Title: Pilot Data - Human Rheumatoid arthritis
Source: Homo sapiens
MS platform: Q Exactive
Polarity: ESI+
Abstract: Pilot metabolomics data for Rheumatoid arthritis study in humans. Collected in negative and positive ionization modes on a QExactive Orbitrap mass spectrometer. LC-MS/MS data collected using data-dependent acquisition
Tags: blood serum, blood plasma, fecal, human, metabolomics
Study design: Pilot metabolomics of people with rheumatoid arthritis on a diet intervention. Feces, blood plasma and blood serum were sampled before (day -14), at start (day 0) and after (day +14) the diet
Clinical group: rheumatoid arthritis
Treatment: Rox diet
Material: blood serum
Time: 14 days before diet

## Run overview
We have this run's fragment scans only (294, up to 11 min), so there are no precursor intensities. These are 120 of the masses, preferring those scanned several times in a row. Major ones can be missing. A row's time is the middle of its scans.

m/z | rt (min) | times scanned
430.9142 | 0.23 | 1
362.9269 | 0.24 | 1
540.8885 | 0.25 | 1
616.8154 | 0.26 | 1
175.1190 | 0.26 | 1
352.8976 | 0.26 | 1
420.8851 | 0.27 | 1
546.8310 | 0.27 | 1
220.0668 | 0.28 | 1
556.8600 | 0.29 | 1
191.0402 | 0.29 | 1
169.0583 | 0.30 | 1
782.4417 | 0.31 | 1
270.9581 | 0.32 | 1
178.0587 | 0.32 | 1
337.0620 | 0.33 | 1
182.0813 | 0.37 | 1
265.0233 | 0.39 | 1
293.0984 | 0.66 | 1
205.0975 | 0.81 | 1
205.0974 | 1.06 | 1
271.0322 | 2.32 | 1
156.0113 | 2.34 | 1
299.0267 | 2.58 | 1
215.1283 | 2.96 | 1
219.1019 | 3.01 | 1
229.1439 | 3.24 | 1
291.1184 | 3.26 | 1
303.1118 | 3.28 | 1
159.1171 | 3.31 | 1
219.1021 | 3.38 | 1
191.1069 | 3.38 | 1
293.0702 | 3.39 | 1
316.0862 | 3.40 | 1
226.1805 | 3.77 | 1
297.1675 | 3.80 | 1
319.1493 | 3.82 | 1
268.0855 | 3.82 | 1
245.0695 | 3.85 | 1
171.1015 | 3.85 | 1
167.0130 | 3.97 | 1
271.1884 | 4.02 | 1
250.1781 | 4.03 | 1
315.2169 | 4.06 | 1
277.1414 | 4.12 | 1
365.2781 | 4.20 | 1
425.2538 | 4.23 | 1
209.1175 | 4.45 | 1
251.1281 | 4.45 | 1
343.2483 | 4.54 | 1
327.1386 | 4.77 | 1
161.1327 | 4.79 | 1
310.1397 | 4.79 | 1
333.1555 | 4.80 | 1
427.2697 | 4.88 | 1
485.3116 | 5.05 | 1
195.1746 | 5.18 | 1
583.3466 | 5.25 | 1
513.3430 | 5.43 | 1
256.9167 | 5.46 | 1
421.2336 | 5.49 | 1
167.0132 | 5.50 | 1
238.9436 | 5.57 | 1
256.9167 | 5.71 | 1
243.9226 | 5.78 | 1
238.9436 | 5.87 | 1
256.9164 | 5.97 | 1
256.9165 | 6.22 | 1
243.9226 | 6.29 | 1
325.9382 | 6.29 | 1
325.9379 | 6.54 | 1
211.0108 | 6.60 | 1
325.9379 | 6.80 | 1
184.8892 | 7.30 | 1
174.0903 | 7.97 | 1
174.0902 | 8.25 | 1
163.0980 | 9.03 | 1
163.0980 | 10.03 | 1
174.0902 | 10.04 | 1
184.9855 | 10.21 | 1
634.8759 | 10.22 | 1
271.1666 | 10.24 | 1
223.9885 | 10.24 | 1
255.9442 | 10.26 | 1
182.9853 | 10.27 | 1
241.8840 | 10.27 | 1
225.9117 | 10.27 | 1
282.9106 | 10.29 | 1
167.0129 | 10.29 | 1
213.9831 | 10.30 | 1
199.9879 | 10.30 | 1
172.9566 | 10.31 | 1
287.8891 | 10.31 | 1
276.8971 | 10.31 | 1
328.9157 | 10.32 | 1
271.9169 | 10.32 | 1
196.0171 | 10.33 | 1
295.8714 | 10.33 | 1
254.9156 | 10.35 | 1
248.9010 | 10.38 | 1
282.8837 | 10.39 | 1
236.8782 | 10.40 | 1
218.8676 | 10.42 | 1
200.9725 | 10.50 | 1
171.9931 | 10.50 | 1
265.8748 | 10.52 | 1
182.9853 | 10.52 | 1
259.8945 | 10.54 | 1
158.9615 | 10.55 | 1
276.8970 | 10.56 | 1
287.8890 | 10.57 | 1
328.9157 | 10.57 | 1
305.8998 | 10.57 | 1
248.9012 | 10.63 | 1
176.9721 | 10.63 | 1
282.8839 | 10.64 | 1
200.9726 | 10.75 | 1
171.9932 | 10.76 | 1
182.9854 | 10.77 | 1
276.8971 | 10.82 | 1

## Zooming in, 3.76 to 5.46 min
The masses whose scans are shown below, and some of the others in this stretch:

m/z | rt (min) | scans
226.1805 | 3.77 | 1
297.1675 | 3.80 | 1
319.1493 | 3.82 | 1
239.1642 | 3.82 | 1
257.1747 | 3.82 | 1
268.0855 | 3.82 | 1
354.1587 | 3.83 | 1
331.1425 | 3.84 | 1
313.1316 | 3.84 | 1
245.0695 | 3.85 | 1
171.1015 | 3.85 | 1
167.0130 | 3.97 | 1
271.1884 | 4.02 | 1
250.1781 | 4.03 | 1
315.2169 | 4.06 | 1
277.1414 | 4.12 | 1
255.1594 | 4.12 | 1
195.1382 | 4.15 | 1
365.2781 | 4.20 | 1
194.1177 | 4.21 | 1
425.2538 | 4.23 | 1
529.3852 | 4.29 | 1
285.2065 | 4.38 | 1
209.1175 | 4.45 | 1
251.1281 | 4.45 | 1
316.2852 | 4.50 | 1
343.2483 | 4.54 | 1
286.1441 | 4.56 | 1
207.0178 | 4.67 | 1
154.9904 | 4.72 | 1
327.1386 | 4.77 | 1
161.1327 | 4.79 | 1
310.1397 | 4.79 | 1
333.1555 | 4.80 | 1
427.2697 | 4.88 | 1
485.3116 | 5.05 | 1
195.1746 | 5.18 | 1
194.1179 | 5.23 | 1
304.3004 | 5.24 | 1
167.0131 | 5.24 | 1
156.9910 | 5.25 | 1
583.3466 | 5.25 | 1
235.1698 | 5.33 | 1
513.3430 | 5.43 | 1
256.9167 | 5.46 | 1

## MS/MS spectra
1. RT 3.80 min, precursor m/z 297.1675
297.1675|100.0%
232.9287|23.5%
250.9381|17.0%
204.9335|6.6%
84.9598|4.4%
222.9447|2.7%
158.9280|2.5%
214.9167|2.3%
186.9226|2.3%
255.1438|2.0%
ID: Reads as inorganic or metal-containing ion.

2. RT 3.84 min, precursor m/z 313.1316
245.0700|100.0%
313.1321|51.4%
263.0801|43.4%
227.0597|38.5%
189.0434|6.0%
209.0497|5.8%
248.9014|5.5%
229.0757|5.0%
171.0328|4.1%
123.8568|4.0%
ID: Reads as metal adduct ion.

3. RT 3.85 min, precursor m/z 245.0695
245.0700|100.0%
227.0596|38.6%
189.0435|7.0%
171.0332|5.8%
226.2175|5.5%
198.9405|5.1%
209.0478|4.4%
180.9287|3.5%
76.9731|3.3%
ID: Reads as metal adduct ion.

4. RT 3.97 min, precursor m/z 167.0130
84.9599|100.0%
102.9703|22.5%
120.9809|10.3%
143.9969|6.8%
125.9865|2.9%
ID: Reads as inorganic or metal-containing ion.

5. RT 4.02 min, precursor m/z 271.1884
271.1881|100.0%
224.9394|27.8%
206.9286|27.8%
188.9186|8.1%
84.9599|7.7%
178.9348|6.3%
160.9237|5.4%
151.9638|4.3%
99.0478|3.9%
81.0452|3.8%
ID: Reads as inorganic or metal-containing ion.

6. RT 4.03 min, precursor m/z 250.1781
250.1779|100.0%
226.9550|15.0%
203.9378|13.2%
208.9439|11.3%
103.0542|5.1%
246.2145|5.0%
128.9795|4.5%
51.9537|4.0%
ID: Reads as inorganic or metal-containing ion. This scan alone may not settle the call.

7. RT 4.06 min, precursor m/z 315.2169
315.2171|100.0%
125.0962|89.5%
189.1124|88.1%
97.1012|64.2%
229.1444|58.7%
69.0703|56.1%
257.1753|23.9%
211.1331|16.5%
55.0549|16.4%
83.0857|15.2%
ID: Tentative composition C17H31O5+.
Fragment ions: 55.0549: C4H7+ | 69.0703: C5H9+ | 83.0857: C6H11+ | 97.1012: C7H13+ | 125.0962: C8H13O+ | 189.1124: C9H17O4+ | 211.1331: C12H19O3+ | 229.1444: C12H21O4+ loss of C5H10O | 257.1753: C14H25O4+ loss of C3H6O | 315.2171: C17H31O5+ (precursor)

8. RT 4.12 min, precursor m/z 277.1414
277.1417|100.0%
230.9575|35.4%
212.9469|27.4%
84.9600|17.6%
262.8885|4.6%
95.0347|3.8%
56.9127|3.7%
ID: Composition C14H22NaO4+; not identified further. This ion alone may not settle the call.

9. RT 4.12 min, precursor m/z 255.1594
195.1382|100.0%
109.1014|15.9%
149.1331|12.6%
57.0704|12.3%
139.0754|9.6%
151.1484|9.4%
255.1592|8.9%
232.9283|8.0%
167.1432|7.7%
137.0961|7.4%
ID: Ion C14H23O4+, likely [M+H]+ of C14H22O4; structure open.
Fragment ions: 57.0704: C4H9+ | 109.1014: C8H13+ | 137.0961: C9H13O+ | 139.0754: C8H11O2+ | 149.1331: C11H17+ | 151.1484: C11H19+ | 167.1432: C11H19O+ loss of C3H4O3 | 195.1382: C12H19O2+ loss of C2H4O2 | 255.1592: C14H23O4+ (precursor)

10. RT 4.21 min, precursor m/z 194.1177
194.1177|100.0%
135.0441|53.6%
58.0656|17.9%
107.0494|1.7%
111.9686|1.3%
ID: Tentatively (4-carboxyphenyl)methyl-trimethylazanium, C[N+](C)(C)Cc1ccc(C(=O)O)cc1 (C11H16NO2, [M]+).
Fragment ions: 58.0656: C3H8N+ | 135.0441: C8H7O2+ loss of C3H9N | 194.1177: C11H16NO2+ (precursor)
Chance of each structure for C11H16NO2 [M]+: 0.58 (4-carboxyphenyl)methyl-trimethylazanium, C[N+](C)(C)Cc1ccc(C(=O)O)cc1 | 0.06 (3-carboxyphenyl)methyl-trimethylazanium, C[N+](C)(C)Cc1cccc(C(=O)O)c1 | 0.36 something else

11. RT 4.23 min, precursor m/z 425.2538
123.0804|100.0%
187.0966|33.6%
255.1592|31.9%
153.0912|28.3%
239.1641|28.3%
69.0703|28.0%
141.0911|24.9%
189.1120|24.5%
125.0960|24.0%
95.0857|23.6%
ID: Tentative composition C23H37O7+.
Fragment ions: 69.0703: C5H9+ | 95.0857: C7H11+ | 123.0804: C8H11O+ | 125.0960: C8H13O+ | 141.0911: C8H13O2+ | 153.0912: C9H13O2+ | 187.0966: C9H15O4+ | 189.1120: C9H17O4+ | 239.1641: C14H23O3+ | 255.1592: C14H23O4+

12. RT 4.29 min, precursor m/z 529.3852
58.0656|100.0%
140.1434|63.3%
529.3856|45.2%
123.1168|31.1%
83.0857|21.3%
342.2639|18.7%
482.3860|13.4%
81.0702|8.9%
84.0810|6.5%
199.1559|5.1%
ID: Ion C28H53N2O7+, likely [M+H]+ of C28H52N2O7; structure open.
Fragment ions: 58.0656: C3H8N+ | 81.0702: C6H9+ | 83.0857: C6H11+ | 84.0810: C5H10N+ | 123.1168: C9H15+ | 140.1434: C9H18N+ | 342.2639: C19H36NO4+ | 529.3856: C28H53N2O7+ (precursor)

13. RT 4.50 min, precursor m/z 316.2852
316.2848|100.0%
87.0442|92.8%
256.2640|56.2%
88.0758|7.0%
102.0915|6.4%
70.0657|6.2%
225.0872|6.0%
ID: Tentatively 2-[dodecyl(2-hydroxyethyl)amino]ethyl acetate, CCCCCCCCCCCCN(CCO)CCOC(C)=O or a related isomer (C18H37NO3, [M+H]+).
Fragment ions: 70.0657: C4H8N+ | 87.0442: C4H7O2+ | 88.0758: C4H10NO+ | 102.0915: C5H12NO+ | 256.2640: C16H34NO+ loss of C2H4O2 | 316.2848: C18H38NO3+ (precursor)

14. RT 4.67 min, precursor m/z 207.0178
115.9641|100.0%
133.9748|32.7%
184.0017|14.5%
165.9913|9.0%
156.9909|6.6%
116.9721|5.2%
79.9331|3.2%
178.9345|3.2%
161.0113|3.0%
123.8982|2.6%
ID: Reads as inorganic or metal-containing ion. This scan alone may not settle the call.

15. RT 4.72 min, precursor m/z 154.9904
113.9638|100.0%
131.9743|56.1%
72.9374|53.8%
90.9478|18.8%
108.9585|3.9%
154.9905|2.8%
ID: Reads as inorganic or metal-containing ion.

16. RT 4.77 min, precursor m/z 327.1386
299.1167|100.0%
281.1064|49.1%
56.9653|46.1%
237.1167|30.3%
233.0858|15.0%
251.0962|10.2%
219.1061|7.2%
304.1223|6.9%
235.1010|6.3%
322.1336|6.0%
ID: Reads as calcium adduct ion (CaC17H23N2O2+).

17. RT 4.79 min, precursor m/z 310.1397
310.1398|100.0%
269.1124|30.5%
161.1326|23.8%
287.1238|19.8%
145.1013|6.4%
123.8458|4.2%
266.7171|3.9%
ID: Unknown.

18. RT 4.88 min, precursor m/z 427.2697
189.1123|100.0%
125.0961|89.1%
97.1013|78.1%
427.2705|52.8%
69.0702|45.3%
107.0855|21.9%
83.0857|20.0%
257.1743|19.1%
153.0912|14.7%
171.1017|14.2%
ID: Tentative composition C23H39O7+.
Fragment ions: 69.0702: C5H9+ | 83.0857: C6H11+ | 97.1013: C7H13+ | 107.0855: C8H11+ | 125.0961: C8H13O+ | 153.0912: C9H13O2+ | 171.1017: C9H15O3+ | 189.1123: C9H17O4+ | 257.1743: C14H25O4+ | 427.2705: C23H39O7+ (precursor)

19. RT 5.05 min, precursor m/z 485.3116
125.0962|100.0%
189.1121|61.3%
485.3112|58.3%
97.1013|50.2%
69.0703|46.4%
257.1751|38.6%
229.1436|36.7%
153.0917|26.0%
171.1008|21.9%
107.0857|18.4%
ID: Tentative composition C26H45O8+.
Fragment ions: 69.0703: C5H9+ | 97.1013: C7H13+ | 107.0857: C8H11+ | 125.0962: C8H13O+ | 153.0917: C9H13O2+ | 171.1008: C9H15O3+ | 189.1121: C9H17O4+ | 229.1436: C12H21O4+ | 257.1751: C14H25O4+ | 485.3112: C26H45O8+ (precursor)

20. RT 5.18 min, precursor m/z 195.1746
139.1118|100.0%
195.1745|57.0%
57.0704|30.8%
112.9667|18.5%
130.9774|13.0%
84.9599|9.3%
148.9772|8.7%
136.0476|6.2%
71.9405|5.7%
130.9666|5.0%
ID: Ion C13H23O+, likely [M+H]+ of C13H22O; structure open.
Fragment ions: 57.0704: C4H9+ | 139.1118: C9H15O+ loss of C4H8 | 195.1745: C13H23O+ (precursor)

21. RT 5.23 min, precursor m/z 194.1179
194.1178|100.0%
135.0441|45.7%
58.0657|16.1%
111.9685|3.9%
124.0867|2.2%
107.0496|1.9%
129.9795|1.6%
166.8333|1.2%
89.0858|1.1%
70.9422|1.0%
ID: Tentatively (4-carboxyphenyl)methyl-trimethylazanium, C[N+](C)(C)Cc1ccc(C(=O)O)cc1 (C11H16NO2, [M]+).
Fragment ions: 58.0657: C3H8N+ | 107.0496: C7H7O+ loss of C4H9NO | 135.0441: C8H7O2+ loss of C3H9N | 194.1178: C11H16NO2+ (precursor)
Chance of each structure for C11H16NO2 [M]+: 0.58 (4-carboxyphenyl)methyl-trimethylazanium, C[N+](C)(C)Cc1ccc(C(=O)O)cc1 | 0.06 (3-carboxyphenyl)methyl-trimethylazanium, C[N+](C)(C)Cc1cccc(C(=O)O)c1 | 0.36 something else

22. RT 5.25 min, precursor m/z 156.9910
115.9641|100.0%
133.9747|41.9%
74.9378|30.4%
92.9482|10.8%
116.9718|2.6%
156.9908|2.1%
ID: Reads as inorganic or metal-containing ion.

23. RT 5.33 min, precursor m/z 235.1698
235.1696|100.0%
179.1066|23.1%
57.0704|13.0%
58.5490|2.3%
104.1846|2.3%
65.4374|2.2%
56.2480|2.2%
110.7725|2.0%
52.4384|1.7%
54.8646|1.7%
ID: [M+H]+ of C15H22O2, probably 3,5-Ditert-butyl-4-hydroxybenzaldehyde, CC(C)(C)c1cc(C=O)cc(C(C)(C)C)c1O.
Fragment ions: 57.0704: C4H9+ | 179.1066: C11H15O2+ loss of C4H8 | 235.1696: C15H23O2+ (precursor)
Chance of each structure for C15H22O2 [M+H]+: 0.75 3,5-Ditert-butyl-4-hydroxybenzaldehyde, CC(C)(C)c1cc(C=O)cc(C(C)(C)C)c1O | 0.18 3,5-Di-tert-butylsalicylaldehyde, CC(C)(C)c1cc(C=O)c(O)c(C(C)(C)C)c1 | 0.07 something else

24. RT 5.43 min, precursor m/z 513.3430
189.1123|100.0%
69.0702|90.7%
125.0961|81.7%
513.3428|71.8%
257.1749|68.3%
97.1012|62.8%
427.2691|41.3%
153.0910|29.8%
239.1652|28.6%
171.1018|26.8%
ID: Tentative composition C28H49O8+.
Fragment ions: 69.0702: C5H9+ | 97.1012: C7H13+ | 125.0961: C8H13O+ | 153.0910: C9H13O2+ | 171.1018: C9H15O3+ | 189.1123: C9H17O4+ | 239.1652: C14H23O3+ | 257.1749: C14H25O4+ | 427.2691: C23H39O7+ loss of C5H10O | 513.3428: C28H49O8+ (precursor)

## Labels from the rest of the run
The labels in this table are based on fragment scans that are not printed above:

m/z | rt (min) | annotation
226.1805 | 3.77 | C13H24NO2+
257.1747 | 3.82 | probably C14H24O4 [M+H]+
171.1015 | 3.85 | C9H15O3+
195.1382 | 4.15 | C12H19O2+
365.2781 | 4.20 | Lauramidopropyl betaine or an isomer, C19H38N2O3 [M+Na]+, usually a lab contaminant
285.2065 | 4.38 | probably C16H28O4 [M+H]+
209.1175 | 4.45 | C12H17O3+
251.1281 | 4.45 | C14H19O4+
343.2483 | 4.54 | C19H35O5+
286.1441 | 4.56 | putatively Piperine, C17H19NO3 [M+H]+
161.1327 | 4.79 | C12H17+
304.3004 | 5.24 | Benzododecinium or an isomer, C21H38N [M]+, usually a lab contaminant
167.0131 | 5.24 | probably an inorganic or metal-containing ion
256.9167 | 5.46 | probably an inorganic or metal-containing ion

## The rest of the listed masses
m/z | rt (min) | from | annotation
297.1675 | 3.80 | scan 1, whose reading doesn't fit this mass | not assigned
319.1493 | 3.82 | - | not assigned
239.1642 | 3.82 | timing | probably [M+H-H2O]+ of the molecule that gives 257.1747 (C14H24O4)
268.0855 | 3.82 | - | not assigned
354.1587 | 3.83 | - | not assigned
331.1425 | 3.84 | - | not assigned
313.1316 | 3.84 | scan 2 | probably a metal adduct ion
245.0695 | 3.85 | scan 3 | probably a metal adduct ion
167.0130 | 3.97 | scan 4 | probably an inorganic or metal-containing ion
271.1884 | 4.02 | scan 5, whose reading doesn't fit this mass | not assigned
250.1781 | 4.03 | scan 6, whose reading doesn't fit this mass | not assigned
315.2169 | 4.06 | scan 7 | tentatively C17H31O5+
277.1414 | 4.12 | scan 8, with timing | probably [M+Na]+ of the molecule that gives 255.1594 (C14H22O4)
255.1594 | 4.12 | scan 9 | probably C14H22O4 [M+H]+
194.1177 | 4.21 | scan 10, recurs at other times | tentatively (4-carboxyphenyl)methyl-trimethylazanium, C11H16NO2 [M]+, usually a lab contaminant (perhaps background, or a peak's tail)
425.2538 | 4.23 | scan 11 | tentatively C23H37O7+
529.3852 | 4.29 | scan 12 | probably C28H52N2O7 [M+H]+
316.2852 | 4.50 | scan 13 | tentatively 2-[dodecyl(2-hydroxyethyl)amino]ethyl acetate or an isomer, C18H37NO3 [M+H]+, usually a lab contaminant
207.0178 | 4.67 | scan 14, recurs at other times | probably an inorganic or metal-containing ion (perhaps background, or a peak's tail)
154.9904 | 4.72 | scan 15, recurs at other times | probably an inorganic or metal-containing ion (perhaps background, or a peak's tail)
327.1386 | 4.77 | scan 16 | probably a calcium adduct ion
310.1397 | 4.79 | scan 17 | not assigned
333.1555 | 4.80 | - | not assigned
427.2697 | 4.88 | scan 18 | tentatively C23H39O7+
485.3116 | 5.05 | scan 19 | tentatively C26H45O8+
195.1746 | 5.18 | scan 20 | probably C13H22O [M+H]+
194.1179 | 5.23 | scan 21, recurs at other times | tentatively (4-carboxyphenyl)methyl-trimethylazanium, C11H16NO2 [M]+, usually a lab contaminant (perhaps background, or a peak's tail)
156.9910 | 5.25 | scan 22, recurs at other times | probably an inorganic or metal-containing ion (perhaps background, or a peak's tail)
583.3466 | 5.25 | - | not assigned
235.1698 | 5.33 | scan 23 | likely 3,5-Ditert-butyl-4-hydroxybenzaldehyde, C15H22O2 [M+H]+, usually a lab contaminant
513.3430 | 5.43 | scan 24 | tentatively C28H49O8+

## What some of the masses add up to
- At 3.82 min, 2 masses probably come from one molecule, C14H24O4: 257.1747 [M+H]+ and 239.1642 [M+H-H2O]+.
- At 4.12 min, 2 masses probably come from one molecule, C14H22O4: 255.1594 [M+H]+ and 277.1414 [M+Na]+.